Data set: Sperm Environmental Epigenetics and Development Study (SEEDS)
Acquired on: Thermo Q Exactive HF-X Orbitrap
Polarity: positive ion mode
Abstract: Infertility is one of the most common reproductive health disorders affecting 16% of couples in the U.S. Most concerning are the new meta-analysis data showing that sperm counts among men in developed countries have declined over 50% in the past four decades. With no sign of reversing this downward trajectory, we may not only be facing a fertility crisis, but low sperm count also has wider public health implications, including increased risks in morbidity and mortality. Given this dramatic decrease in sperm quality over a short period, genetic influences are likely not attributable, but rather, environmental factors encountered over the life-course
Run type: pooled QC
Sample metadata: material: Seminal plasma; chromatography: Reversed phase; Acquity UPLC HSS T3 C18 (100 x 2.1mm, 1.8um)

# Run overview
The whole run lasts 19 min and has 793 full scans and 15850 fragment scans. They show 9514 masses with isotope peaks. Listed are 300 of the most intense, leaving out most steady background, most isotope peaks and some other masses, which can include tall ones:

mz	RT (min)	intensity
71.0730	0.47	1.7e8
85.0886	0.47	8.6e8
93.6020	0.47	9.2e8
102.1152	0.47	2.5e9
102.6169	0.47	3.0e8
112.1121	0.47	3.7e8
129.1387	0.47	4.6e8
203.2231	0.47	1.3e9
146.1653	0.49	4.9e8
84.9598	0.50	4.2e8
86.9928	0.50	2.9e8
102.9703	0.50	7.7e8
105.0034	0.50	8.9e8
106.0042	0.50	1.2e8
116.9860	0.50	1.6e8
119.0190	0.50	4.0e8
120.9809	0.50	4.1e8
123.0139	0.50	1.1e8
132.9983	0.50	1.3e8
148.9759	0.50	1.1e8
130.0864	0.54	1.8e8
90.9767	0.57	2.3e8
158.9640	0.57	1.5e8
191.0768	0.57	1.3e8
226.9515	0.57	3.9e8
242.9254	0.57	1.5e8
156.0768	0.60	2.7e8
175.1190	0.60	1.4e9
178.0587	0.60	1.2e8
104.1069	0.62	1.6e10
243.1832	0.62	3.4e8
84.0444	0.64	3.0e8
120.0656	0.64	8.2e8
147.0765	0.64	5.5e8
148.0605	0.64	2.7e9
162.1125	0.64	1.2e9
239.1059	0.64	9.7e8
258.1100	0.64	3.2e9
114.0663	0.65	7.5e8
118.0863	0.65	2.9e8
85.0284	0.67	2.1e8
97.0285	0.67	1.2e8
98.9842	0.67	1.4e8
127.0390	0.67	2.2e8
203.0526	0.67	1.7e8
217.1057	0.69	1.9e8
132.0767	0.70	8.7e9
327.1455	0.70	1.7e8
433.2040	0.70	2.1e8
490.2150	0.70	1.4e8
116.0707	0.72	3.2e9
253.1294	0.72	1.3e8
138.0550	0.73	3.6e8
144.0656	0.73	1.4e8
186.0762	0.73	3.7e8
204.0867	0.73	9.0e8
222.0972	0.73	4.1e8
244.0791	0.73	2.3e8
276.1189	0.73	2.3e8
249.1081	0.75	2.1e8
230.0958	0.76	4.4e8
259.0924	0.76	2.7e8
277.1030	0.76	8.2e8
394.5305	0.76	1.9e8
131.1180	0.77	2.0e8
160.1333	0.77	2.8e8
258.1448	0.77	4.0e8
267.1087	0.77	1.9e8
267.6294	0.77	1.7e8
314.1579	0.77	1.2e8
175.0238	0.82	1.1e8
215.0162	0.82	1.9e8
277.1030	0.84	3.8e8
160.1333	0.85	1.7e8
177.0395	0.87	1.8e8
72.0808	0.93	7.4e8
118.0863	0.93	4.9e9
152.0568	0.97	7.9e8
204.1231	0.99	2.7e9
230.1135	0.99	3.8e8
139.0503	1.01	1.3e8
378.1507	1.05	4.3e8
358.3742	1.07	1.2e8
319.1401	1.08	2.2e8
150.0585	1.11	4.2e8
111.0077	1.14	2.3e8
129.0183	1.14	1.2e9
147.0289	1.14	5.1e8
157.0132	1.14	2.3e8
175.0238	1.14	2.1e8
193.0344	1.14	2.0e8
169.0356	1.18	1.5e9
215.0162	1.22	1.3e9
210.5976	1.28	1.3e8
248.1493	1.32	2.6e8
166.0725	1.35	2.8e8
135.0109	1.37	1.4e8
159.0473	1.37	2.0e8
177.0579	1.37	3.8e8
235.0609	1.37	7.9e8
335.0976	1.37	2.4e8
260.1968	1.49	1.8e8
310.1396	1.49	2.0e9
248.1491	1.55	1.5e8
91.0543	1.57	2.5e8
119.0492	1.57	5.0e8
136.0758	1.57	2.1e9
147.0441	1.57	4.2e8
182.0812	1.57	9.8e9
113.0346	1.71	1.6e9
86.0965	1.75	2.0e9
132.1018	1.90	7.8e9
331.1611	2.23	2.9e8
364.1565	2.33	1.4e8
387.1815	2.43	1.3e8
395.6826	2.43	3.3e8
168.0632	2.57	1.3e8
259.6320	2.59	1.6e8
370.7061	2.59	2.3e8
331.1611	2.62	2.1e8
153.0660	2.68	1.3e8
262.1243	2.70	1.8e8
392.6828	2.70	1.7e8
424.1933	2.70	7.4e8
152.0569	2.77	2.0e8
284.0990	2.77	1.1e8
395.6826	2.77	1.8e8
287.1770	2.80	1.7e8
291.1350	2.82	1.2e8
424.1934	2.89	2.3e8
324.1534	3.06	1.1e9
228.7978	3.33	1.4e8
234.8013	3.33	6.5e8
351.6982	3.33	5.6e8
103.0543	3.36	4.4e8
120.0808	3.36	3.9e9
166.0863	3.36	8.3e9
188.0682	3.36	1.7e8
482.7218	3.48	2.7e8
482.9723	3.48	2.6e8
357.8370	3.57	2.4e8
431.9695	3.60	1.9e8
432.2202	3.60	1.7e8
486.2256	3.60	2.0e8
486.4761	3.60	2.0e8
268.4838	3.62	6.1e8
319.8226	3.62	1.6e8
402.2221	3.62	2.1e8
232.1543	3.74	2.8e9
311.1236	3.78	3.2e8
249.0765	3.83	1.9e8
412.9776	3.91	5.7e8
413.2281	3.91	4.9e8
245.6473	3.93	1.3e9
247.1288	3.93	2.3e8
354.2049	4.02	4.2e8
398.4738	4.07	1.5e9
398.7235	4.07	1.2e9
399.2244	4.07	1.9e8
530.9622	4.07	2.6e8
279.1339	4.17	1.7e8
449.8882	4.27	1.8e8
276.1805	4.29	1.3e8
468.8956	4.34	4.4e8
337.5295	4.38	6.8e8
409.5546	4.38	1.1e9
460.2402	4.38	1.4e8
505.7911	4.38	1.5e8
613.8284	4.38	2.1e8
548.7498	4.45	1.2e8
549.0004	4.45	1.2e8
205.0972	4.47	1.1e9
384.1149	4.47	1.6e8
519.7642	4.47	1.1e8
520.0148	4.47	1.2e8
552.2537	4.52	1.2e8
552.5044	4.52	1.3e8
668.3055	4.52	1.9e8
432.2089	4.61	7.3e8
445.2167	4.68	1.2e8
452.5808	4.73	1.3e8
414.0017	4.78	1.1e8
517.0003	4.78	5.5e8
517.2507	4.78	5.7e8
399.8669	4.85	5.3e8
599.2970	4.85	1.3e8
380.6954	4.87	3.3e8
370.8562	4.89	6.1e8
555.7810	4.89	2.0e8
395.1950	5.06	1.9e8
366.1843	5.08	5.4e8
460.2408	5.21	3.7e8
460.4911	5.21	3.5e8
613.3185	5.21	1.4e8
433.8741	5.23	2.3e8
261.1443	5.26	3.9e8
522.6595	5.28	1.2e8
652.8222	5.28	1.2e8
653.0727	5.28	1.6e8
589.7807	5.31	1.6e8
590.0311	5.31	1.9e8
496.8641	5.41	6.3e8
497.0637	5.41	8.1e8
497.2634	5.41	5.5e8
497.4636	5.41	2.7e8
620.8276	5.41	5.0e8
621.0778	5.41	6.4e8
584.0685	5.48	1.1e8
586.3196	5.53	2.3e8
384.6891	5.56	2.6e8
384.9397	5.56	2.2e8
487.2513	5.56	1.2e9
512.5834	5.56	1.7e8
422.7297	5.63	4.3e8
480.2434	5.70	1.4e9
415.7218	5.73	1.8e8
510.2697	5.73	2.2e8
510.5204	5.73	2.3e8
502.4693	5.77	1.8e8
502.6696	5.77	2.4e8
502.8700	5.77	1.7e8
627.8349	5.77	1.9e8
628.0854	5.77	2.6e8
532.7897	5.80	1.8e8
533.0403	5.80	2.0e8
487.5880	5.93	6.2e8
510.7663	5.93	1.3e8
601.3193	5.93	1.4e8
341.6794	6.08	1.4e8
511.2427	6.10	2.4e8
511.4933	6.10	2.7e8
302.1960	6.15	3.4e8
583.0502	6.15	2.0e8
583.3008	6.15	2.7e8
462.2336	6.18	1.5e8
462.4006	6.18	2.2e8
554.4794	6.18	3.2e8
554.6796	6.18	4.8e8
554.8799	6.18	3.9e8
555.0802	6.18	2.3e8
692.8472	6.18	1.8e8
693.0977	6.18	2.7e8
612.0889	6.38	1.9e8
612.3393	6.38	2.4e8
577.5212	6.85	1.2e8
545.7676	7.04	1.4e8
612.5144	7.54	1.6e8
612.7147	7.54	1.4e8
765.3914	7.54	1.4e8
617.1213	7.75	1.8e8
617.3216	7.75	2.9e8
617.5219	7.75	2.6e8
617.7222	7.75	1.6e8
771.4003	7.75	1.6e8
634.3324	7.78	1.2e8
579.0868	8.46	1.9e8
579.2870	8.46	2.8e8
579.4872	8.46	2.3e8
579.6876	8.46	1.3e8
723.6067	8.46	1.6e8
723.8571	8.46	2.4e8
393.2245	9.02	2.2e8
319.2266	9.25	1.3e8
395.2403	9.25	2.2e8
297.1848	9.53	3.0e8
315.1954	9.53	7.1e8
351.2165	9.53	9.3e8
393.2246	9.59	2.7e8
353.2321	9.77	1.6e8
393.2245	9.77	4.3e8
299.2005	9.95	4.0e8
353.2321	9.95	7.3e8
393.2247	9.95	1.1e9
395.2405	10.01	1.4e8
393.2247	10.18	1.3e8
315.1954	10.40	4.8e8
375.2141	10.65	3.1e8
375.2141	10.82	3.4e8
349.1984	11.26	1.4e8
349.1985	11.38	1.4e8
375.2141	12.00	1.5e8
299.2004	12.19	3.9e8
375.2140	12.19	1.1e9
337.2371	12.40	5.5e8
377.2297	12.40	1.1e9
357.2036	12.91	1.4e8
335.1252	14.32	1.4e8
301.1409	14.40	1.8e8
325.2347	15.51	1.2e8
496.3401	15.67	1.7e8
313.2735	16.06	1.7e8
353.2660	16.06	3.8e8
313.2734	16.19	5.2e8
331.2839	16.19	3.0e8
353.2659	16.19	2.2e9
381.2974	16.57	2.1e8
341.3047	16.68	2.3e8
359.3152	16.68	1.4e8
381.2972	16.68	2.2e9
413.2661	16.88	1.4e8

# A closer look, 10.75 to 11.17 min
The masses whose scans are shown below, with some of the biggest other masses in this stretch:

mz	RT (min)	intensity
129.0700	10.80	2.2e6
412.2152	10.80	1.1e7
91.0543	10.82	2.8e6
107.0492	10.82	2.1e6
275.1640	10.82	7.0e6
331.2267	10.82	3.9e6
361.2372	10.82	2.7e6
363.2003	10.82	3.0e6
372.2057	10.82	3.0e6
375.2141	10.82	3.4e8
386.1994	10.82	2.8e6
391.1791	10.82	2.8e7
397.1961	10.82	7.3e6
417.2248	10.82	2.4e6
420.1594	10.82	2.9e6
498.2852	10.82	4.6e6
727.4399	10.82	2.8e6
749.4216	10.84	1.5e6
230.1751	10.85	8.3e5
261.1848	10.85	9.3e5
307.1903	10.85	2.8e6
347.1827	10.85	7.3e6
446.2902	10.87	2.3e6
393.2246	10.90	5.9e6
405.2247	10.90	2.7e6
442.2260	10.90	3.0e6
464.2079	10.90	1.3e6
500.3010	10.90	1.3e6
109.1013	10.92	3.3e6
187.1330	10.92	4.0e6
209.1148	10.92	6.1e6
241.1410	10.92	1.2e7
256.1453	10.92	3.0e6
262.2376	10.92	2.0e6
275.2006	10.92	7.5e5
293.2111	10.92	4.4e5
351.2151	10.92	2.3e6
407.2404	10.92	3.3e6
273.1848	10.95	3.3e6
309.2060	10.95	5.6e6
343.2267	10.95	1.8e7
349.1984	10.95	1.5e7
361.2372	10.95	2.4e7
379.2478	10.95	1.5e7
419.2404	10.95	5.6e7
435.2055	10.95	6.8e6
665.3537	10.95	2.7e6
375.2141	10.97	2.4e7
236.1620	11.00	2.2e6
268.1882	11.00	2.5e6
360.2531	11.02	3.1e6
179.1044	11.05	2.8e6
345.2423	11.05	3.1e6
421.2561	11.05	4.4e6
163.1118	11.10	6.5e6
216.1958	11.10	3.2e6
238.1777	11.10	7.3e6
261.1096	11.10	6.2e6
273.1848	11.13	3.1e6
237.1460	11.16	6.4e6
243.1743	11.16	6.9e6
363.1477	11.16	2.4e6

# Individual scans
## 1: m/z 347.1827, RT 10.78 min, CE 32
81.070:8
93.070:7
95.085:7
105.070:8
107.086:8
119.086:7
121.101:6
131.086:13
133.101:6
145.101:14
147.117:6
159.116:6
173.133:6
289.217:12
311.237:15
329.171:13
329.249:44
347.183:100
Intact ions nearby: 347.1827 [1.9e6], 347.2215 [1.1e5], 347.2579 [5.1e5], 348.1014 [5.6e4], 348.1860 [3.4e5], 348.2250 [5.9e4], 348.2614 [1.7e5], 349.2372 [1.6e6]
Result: C18H28NaO5+; most likely C18H28O5 as [M+Na]+. No structure assigned. (p = 0.91).
Annotated peaks:
- 347.183 C18H28NaO5+ (precursor)
- 173.133 C13H17+
- 159.116 C12H15+
- 147.117 C11H15+
- 145.101 C11H13+
- 133.101 C10H13+
- 131.086 C10H11+
- 121.101 C9H13+
- 119.086 C9H11+
- 107.086 C8H11+
- 105.070 C8H9+
- 95.085 C7H11+
- 93.070 C7H9+
- 81.070 C6H9+

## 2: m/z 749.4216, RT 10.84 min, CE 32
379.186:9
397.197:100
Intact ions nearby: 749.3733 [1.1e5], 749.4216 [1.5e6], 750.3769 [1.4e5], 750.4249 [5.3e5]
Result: Ranked ion formulas (unconfirmed): C35H67NaO13P+ 0.56. Top candidate: [M+Na]+ of C35H67O13P.

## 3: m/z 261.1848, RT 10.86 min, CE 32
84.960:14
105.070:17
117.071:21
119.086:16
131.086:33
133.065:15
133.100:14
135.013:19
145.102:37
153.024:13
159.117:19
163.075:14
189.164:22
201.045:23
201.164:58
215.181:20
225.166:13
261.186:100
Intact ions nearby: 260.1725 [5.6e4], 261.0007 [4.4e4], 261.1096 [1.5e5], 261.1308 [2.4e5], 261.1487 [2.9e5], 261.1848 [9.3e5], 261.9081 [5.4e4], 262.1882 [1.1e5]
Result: The ion is C17H25O2+. (p = 1.00).
Annotated peaks:
- 261.186 C17H25O2+ (precursor)
- 201.164 C15H21+ (loss of C2H4O2)
- 189.164 C14H21+ (loss of C3H4O2)
- 163.075 C10H11O2+ (loss of C7H14)
- 159.117 C12H15+
- 145.102 C11H13+
- 133.065 C9H9O+
- 131.086 C10H11+
- 119.086 C9H11+
- 117.071 C9H9+
- 105.070 C8H9+

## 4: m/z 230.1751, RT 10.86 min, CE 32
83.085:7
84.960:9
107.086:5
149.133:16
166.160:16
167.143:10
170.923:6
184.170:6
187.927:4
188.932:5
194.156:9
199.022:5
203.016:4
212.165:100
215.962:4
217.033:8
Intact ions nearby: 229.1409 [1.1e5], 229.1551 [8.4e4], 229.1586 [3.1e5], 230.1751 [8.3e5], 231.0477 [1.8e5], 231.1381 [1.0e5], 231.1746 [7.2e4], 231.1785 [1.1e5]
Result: C12H24NO3+; most likely C12H23NO3 as [M+H]+. No structure assigned. (p = 0.94).
Candidates for C12H23NO3 [M+H]+, with the chance of each:
- 12-amino-12-oxododecanoic acid, NC(=O)CCCCCCCCCCC(=O)O (in silico), p=0.21
- other, p=0.79
Annotated peaks:
- 212.165 C12H22NO2+ (loss of H2O)
- 184.170 C11H22NO+ (loss of CH2O2)
- 167.143 C11H19O+ (loss of CH5NO2)
- 166.160 C11H20N+ (loss of CH2O2 + H2O)
- 149.133 C11H17+
- 107.086 C8H11+
- 83.085 C6H11+

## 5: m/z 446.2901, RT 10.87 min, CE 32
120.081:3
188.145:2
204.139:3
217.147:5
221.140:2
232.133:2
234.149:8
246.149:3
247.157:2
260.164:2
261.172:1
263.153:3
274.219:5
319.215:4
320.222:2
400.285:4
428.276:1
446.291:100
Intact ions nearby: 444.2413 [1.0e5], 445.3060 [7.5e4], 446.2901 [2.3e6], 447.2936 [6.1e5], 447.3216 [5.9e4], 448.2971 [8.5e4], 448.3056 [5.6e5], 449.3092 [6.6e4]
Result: The ion is C26H40NO5+. (p = 0.91).
Annotated peaks:
- 446.291 C26H40NO5+ (precursor)
- 400.285 C25H38NO3+ (loss of CH2O2)
- 320.222 C19H30NO3+
- 319.215 C19H29NO3+•
- 261.172 C16H23NO2+•
- 260.164 C16H22NO2+
- 247.157 C15H21NO2+•
- 246.149 C15H20NO2+
- 234.149 C14H20NO2+
- 232.133 C14H18NO2+
- 217.147 C14H19NO+•
- 204.139 C13H18NO+
- 120.081 C8H10N+

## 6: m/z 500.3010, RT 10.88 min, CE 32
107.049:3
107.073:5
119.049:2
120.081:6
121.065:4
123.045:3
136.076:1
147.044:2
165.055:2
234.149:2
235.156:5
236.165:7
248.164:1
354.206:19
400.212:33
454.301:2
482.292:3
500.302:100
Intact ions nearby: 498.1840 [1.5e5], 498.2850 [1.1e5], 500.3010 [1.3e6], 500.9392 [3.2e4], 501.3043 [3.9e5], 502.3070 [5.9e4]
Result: The ion is C29H42NO6+. (p = 0.97). Likely class: Carboxylic acids and derivatives.
Annotated peaks:
- 500.302 C29H42NO6+ (precursor)
- 482.292 C29H40NO5+ (loss of H2O)
- 400.212 C23H30NO5+
- 354.206 C22H28NO3+
- 248.164 C15H22NO2+
- 236.165 C14H22NO2+
- 234.149 C14H20NO2+
- 165.055 C9H9O3+
- 147.044 C9H7O2+
- 136.076 C8H10NO+
- 123.045 C7H7O2+
- 121.065 C8H9O+
- 120.081 C8H10N+
- 119.049 C8H7O+
- 107.073 C7H9N+•
- 107.049 C7H7O+

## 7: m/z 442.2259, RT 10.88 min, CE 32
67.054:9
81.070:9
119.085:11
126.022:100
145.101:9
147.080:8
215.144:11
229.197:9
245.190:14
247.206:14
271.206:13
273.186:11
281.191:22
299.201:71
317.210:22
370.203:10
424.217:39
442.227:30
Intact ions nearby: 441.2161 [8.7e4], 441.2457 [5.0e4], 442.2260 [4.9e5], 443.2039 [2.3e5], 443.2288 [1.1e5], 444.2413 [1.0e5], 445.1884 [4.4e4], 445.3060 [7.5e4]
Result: The ion is C22H36NO6S+. (p = 0.97).
Annotated peaks:
- 442.227 C22H36NO6S+ (precursor)
- 424.217 C22H34NO5S+ (loss of H2O)
- 370.203 C22H28NO4+
- 299.201 C20H27O2+
- 281.191 C20H25O+
- 273.186 C18H25O2+
- 271.206 C19H27O+
- 247.206 C17H27O+
- 245.190 C17H25O+
- 215.144 C15H19O+
- 147.080 C10H11O+
- 145.101 C11H13+
- 126.022 C2H8NO3S+
- 119.085 C9H11+
- 81.070 C6H9+
- 67.054 C5H7+

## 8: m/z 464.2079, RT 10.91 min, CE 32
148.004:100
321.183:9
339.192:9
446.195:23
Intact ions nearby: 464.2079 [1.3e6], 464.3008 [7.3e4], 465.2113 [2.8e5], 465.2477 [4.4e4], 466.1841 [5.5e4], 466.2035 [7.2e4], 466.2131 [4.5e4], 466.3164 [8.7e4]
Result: C22H35NNaO6S+; most likely C22H35NO6S as [M+Na]+. No structure assigned. (p = 0.97).
Annotated peaks:
- 339.192 C20H28NaO3+

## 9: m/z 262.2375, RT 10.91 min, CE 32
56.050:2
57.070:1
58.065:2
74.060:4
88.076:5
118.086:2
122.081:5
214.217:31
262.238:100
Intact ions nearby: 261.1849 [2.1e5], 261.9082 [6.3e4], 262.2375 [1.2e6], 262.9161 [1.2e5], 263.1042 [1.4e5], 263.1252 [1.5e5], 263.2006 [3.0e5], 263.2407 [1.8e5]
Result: The ion is C14H32NO3+. (p = 0.98).
Annotated peaks:
- 262.238 C14H32NO3+ (precursor)
- 214.217 C13H28NO+ (loss of CH4O2)
- 122.081 C4H12NO3+
- 118.086 C5H12NO2+
- 88.076 C4H10NO+
- 74.060 C3H8NO+
- 58.065 C3H8N+
- 57.070 C4H9+
- 56.050 C3H6N+

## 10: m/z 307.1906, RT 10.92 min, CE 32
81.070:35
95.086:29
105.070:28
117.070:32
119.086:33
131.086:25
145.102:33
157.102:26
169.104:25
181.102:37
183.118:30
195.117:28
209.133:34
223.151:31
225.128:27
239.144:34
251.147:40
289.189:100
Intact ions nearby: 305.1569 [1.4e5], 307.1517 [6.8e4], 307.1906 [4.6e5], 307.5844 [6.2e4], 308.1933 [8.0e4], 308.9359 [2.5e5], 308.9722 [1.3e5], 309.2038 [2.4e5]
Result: Tentative composition C18H27O4+.

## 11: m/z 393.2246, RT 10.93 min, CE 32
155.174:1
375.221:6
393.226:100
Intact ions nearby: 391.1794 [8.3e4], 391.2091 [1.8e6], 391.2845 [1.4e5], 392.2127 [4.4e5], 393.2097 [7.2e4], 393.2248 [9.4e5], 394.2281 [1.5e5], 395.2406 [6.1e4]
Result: The ion is C20H34NaO6+. This scan alone may not settle the call.

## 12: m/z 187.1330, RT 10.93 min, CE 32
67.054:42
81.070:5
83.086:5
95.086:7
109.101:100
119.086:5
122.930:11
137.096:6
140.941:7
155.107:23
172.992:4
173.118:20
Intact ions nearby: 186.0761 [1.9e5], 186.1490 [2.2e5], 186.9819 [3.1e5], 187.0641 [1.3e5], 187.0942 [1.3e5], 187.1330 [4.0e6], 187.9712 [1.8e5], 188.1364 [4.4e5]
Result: C10H19O3+; most likely C10H18O3 as [M+H]+. No structure assigned. (p = 0.96).
Candidates for C10H18O3 [M+H]+, with the chance of each:
- Methyl 9-oxononanoate, COC(=O)CCCCCCCC=O, p=0.17
- other, p=0.83
Annotated peaks:
- 173.118 C9H17O3+ (loss of CH2)
- 155.107 C9H15O2+ (loss of CH4O)
- 137.096 C9H13O+
- 119.086 C9H11+
- 109.101 C8H13+ (loss of C2H6O3)
- 95.086 C7H11+ (loss of C3H8O3)
- 83.086 C6H11+
- 81.070 C6H9+
- 67.054 C5H7+

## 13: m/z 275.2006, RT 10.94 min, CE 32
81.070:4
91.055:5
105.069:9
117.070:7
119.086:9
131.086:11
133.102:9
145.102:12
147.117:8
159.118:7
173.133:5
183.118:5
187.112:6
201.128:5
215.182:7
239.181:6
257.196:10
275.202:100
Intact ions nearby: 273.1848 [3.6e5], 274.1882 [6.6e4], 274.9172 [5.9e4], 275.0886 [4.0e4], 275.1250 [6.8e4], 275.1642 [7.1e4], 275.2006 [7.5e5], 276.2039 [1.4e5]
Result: The ion is C18H27O2+. (p = 1.00).
Annotated peaks:
- 275.202 C18H27O2+ (precursor)
- 201.128 C14H17O+ (loss of C4H10O)
- 187.112 C13H15O+ (loss of C5H12O)
- 173.133 C13H17+
- 147.117 C11H15+
- 145.102 C11H13+
- 133.102 C10H13+
- 131.086 C10H11+
- 119.086 C9H11+
- 117.070 C9H9+
- 105.069 C8H9+
- 91.055 C7H7+
- 81.070 C6H9+

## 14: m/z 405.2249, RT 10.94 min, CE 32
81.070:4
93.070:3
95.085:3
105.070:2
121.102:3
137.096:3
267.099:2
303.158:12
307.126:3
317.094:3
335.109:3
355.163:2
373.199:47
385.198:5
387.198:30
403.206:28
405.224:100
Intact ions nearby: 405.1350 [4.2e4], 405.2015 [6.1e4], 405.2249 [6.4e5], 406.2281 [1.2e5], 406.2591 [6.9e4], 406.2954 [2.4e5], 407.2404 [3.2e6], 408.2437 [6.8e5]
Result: C21H34NaO6+; most likely C21H34O6 as [M+Na]+. No structure assigned.

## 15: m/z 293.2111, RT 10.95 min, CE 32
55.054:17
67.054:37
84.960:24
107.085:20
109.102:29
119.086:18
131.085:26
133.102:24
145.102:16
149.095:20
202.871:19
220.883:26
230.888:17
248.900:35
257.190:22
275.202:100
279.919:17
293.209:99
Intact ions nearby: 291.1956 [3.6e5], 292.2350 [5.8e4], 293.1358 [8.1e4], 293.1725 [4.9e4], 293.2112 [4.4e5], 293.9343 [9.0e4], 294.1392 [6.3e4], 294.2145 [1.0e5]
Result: Precursor loses H2O to 275.202, 2 H2O to 257.190. Low-mass fragments fit 145.102 C11H13+, 131.085 C10H11+, 119.086 C9H11+, 109.102 C8H13+, 107.085 C8H11+, 67.054 C5H7+, 55.054 C4H7+.

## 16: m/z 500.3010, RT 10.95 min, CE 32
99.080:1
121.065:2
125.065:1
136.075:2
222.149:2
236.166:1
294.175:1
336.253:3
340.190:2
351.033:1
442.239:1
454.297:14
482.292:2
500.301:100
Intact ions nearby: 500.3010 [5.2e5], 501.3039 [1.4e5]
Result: C29H42NO6+; most likely C29H41NO6 as [M+H]+. No structure assigned. (p = 0.93).
Annotated peaks:
- 500.301 C29H42NO6+ (precursor)
- 482.292 C29H40NO5+ (loss of H2O)
- 454.297 C28H40NO4+ (loss of CH2O2)
- 336.253 C20H34NO3+
- 222.149 C13H20NO2+
- 136.075 C8H10NO+
- 121.065 C8H9O+
- 99.080 C6H11O+

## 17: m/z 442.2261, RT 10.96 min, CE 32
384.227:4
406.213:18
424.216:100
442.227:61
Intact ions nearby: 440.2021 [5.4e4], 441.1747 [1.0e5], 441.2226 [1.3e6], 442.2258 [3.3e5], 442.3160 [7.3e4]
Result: Comes out with scan 8, and together they fit one molecule, C22H35NO6S, as [M+Na]+ there and [M+H]+ here. The ion is then C22H36NO6S+.
Candidates for C22H37NO7S [M+H-H2O]+, with the chance of each:
- CCCCCC(O)C=CC1C(O)CC(=O)C1CC=CCCCC(=O)NCCS(=O)(=O)O, p=0.15
- other, p=0.85
Annotated peaks:
- 442.227 C22H36NO6S+ (precursor)
- 424.216 C22H34NO5S+ (loss of H2O)

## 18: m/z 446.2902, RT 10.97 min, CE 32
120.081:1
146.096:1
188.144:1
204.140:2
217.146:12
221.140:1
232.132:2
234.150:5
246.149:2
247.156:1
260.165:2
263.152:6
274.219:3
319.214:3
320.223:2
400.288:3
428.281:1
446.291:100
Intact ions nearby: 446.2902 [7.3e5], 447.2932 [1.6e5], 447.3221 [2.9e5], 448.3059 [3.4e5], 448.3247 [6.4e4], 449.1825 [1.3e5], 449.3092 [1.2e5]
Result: The ion is C26H40NO5+. (p = 0.91).
Annotated peaks:
- 446.291 C26H40NO5+ (precursor)
- 428.281 C26H38NO4+ (loss of H2O)
- 320.223 C19H30NO3+
- 319.214 C19H29NO3+•
- 263.152 C15H21NO3+•
- 260.165 C16H22NO2+
- 247.156 C15H21NO2+•
- 246.149 C15H20NO2+
- 234.150 C14H20NO2+
- 217.146 C14H19NO+•
- 188.144 C13H18N+
- 146.096 C10H12N+
- 120.081 C8H10N+

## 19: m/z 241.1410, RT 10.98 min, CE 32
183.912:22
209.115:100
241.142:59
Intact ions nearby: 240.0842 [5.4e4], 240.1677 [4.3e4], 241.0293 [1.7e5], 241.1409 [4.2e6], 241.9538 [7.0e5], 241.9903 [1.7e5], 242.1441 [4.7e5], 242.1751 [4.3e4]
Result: Tentative composition C11H22NaO4+. This scan alone may not settle the call. (p = 0.79).
Annotated peaks:
- 241.142 C11H22NaO4+ (precursor)
- 209.115 C10H18NaO3+ (loss of CH4O)

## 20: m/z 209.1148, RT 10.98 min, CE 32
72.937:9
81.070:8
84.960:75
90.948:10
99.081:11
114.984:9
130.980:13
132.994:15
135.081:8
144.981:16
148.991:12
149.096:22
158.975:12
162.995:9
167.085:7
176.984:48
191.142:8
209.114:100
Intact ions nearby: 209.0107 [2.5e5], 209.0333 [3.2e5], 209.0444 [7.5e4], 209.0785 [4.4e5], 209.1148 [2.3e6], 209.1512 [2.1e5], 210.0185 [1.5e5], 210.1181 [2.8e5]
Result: Appears at about the same time as scan 12, and the two masses fit one molecule, C10H18O3, as [M+H]+ there and [M+Na]+ here. So this ion is probably C10H18NaO3+.

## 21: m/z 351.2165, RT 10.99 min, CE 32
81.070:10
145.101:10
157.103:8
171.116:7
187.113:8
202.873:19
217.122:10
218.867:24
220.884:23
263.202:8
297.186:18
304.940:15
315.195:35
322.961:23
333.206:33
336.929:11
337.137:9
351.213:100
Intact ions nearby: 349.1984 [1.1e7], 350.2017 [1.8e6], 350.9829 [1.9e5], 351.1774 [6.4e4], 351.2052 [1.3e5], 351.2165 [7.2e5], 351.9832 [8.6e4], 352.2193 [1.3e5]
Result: Precursor loses H2O to 333.206, 2 H2O to 315.195. Low-mass fragments fit 145.101 C11H13+, 81.070 C6H9+.

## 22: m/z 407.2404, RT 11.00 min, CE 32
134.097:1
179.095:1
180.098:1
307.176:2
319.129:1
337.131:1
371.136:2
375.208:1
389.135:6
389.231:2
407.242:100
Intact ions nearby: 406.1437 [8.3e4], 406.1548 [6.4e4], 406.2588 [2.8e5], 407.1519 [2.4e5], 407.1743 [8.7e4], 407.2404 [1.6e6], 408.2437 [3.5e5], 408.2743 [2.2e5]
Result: Precursor loses H2O to 389.231. Low-mass fragments fit 134.097 C9H12N+.

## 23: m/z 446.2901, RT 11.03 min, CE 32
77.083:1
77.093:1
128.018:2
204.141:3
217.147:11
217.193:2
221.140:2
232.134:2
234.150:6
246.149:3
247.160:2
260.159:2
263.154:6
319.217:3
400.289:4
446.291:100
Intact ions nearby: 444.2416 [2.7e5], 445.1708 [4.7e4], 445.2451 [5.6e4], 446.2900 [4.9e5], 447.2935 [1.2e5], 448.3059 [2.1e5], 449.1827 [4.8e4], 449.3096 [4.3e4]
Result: The ion is C26H40NO5+. This scan alone may not settle the call.

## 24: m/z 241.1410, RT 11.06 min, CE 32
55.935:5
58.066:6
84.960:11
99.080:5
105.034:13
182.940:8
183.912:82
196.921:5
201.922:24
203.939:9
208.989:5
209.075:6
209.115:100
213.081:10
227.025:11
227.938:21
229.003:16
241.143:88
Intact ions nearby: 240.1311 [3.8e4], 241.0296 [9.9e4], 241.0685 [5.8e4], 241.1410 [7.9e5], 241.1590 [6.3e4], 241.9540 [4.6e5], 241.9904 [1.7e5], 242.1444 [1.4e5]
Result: Tentative composition C11H22NaO4+. This scan alone may not settle the call.

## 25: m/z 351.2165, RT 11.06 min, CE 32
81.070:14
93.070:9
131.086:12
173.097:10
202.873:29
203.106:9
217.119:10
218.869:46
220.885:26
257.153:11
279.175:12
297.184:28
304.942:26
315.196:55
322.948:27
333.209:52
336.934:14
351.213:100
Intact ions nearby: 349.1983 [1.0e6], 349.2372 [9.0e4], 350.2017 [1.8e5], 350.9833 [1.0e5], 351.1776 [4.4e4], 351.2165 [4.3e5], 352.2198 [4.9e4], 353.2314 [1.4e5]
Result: Precursor loses 2 H2O to 315.196, 3 H2O to 297.184. Low-mass fragments fit 131.086 C10H11+, 93.070 C7H9+, 81.070 C6H9+.

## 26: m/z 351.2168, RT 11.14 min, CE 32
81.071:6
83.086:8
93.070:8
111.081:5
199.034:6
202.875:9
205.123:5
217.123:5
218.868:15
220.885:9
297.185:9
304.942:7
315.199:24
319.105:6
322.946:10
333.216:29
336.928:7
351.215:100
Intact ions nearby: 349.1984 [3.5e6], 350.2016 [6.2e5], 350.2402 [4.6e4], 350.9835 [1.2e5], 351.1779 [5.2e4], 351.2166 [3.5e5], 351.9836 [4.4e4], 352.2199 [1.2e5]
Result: The ion is C20H31O5+. This scan alone may not settle the call.

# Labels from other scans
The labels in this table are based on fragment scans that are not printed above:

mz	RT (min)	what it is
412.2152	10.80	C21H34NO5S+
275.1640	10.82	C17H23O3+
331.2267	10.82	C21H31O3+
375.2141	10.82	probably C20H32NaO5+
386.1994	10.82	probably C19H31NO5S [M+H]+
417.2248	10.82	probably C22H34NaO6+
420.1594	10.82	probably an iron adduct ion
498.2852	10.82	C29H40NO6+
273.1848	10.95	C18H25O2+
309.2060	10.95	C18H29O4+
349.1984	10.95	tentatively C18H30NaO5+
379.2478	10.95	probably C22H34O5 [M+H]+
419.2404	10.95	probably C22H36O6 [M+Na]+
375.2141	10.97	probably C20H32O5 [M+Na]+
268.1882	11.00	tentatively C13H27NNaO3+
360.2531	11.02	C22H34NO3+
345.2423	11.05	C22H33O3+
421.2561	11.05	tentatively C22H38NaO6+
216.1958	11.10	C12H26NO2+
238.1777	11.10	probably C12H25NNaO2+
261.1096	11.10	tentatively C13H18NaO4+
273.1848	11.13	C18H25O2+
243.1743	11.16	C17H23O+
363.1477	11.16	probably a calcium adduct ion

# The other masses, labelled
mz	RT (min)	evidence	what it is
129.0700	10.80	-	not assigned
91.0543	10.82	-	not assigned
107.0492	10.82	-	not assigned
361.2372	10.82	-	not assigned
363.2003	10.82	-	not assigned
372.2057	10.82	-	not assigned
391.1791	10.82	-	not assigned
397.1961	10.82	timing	probably [M+2Na-H]+ of the molecule that gives 375.2141 (C20H32O5)
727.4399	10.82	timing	probably [2M+Na]+ of the molecule that gives 375.2141 (C20H32O5)
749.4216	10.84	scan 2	not assigned
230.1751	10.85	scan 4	probably C12H23NO3 [M+H]+
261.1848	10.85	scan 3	C17H25O2+
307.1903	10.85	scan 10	tentatively C18H27O4+
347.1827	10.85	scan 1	probably C18H28O5 [M+Na]+
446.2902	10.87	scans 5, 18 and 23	C26H40NO5+
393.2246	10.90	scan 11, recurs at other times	probably C20H34NaO6+ (perhaps background, or a peak's tail)
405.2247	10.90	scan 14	probably C21H34O6 [M+Na]+
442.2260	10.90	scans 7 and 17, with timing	probably [M+H]+ of the molecule that gives 464.2079 (C22H35NO6S)
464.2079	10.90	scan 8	probably C22H35NO6S [M+Na]+
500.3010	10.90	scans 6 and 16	probably C29H41NO6 [M+H]+
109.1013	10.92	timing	probably an in-source fragment of the molecule that gives 187.1330 (C10H18O3)
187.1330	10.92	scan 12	probably C10H18O3 [M+H]+
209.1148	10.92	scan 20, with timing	probably [M+Na]+ of the molecule that gives 187.1330 (C10H18O3)
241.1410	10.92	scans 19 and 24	tentatively C11H22NaO4+
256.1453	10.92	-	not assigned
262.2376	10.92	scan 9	C14H32NO3+
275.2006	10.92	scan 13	C18H27O2+
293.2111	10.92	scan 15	not assigned
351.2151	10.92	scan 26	probably C20H31O5+
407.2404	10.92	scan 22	not assigned
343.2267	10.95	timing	probably [M+H-2H2O]+ of the molecule that gives 379.2478 (C22H34O5)
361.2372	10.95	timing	probably [M+H-H2O]+ of the molecule that gives 379.2478 (C22H34O5)
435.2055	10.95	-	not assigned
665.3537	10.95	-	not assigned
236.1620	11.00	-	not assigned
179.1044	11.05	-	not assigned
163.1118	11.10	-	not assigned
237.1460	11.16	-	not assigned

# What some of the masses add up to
- At 10.82 min, 3 masses probably come from one molecule, C20H32O5: 375.2141 [M+Na]+, 397.1961 [M+2Na-H]+ and 727.4399 [2M+Na]+.
- At 10.90 min, 2 masses probably come from one molecule, C22H35NO6S: 464.2079 [M+Na]+ and 442.2260 [M+H]+.
- At 10.92 min, 3 masses probably come from one molecule, C10H18O3: 187.1330 [M+H]+, 209.1148 [M+Na]+ and 109.1013 fragment.
- At 10.95 min, 3 masses probably come from one molecule, C22H34O5: 379.2478 [M+H]+, 361.2372 [M+H-H2O]+ and 343.2267 [M+H-2H2O]+.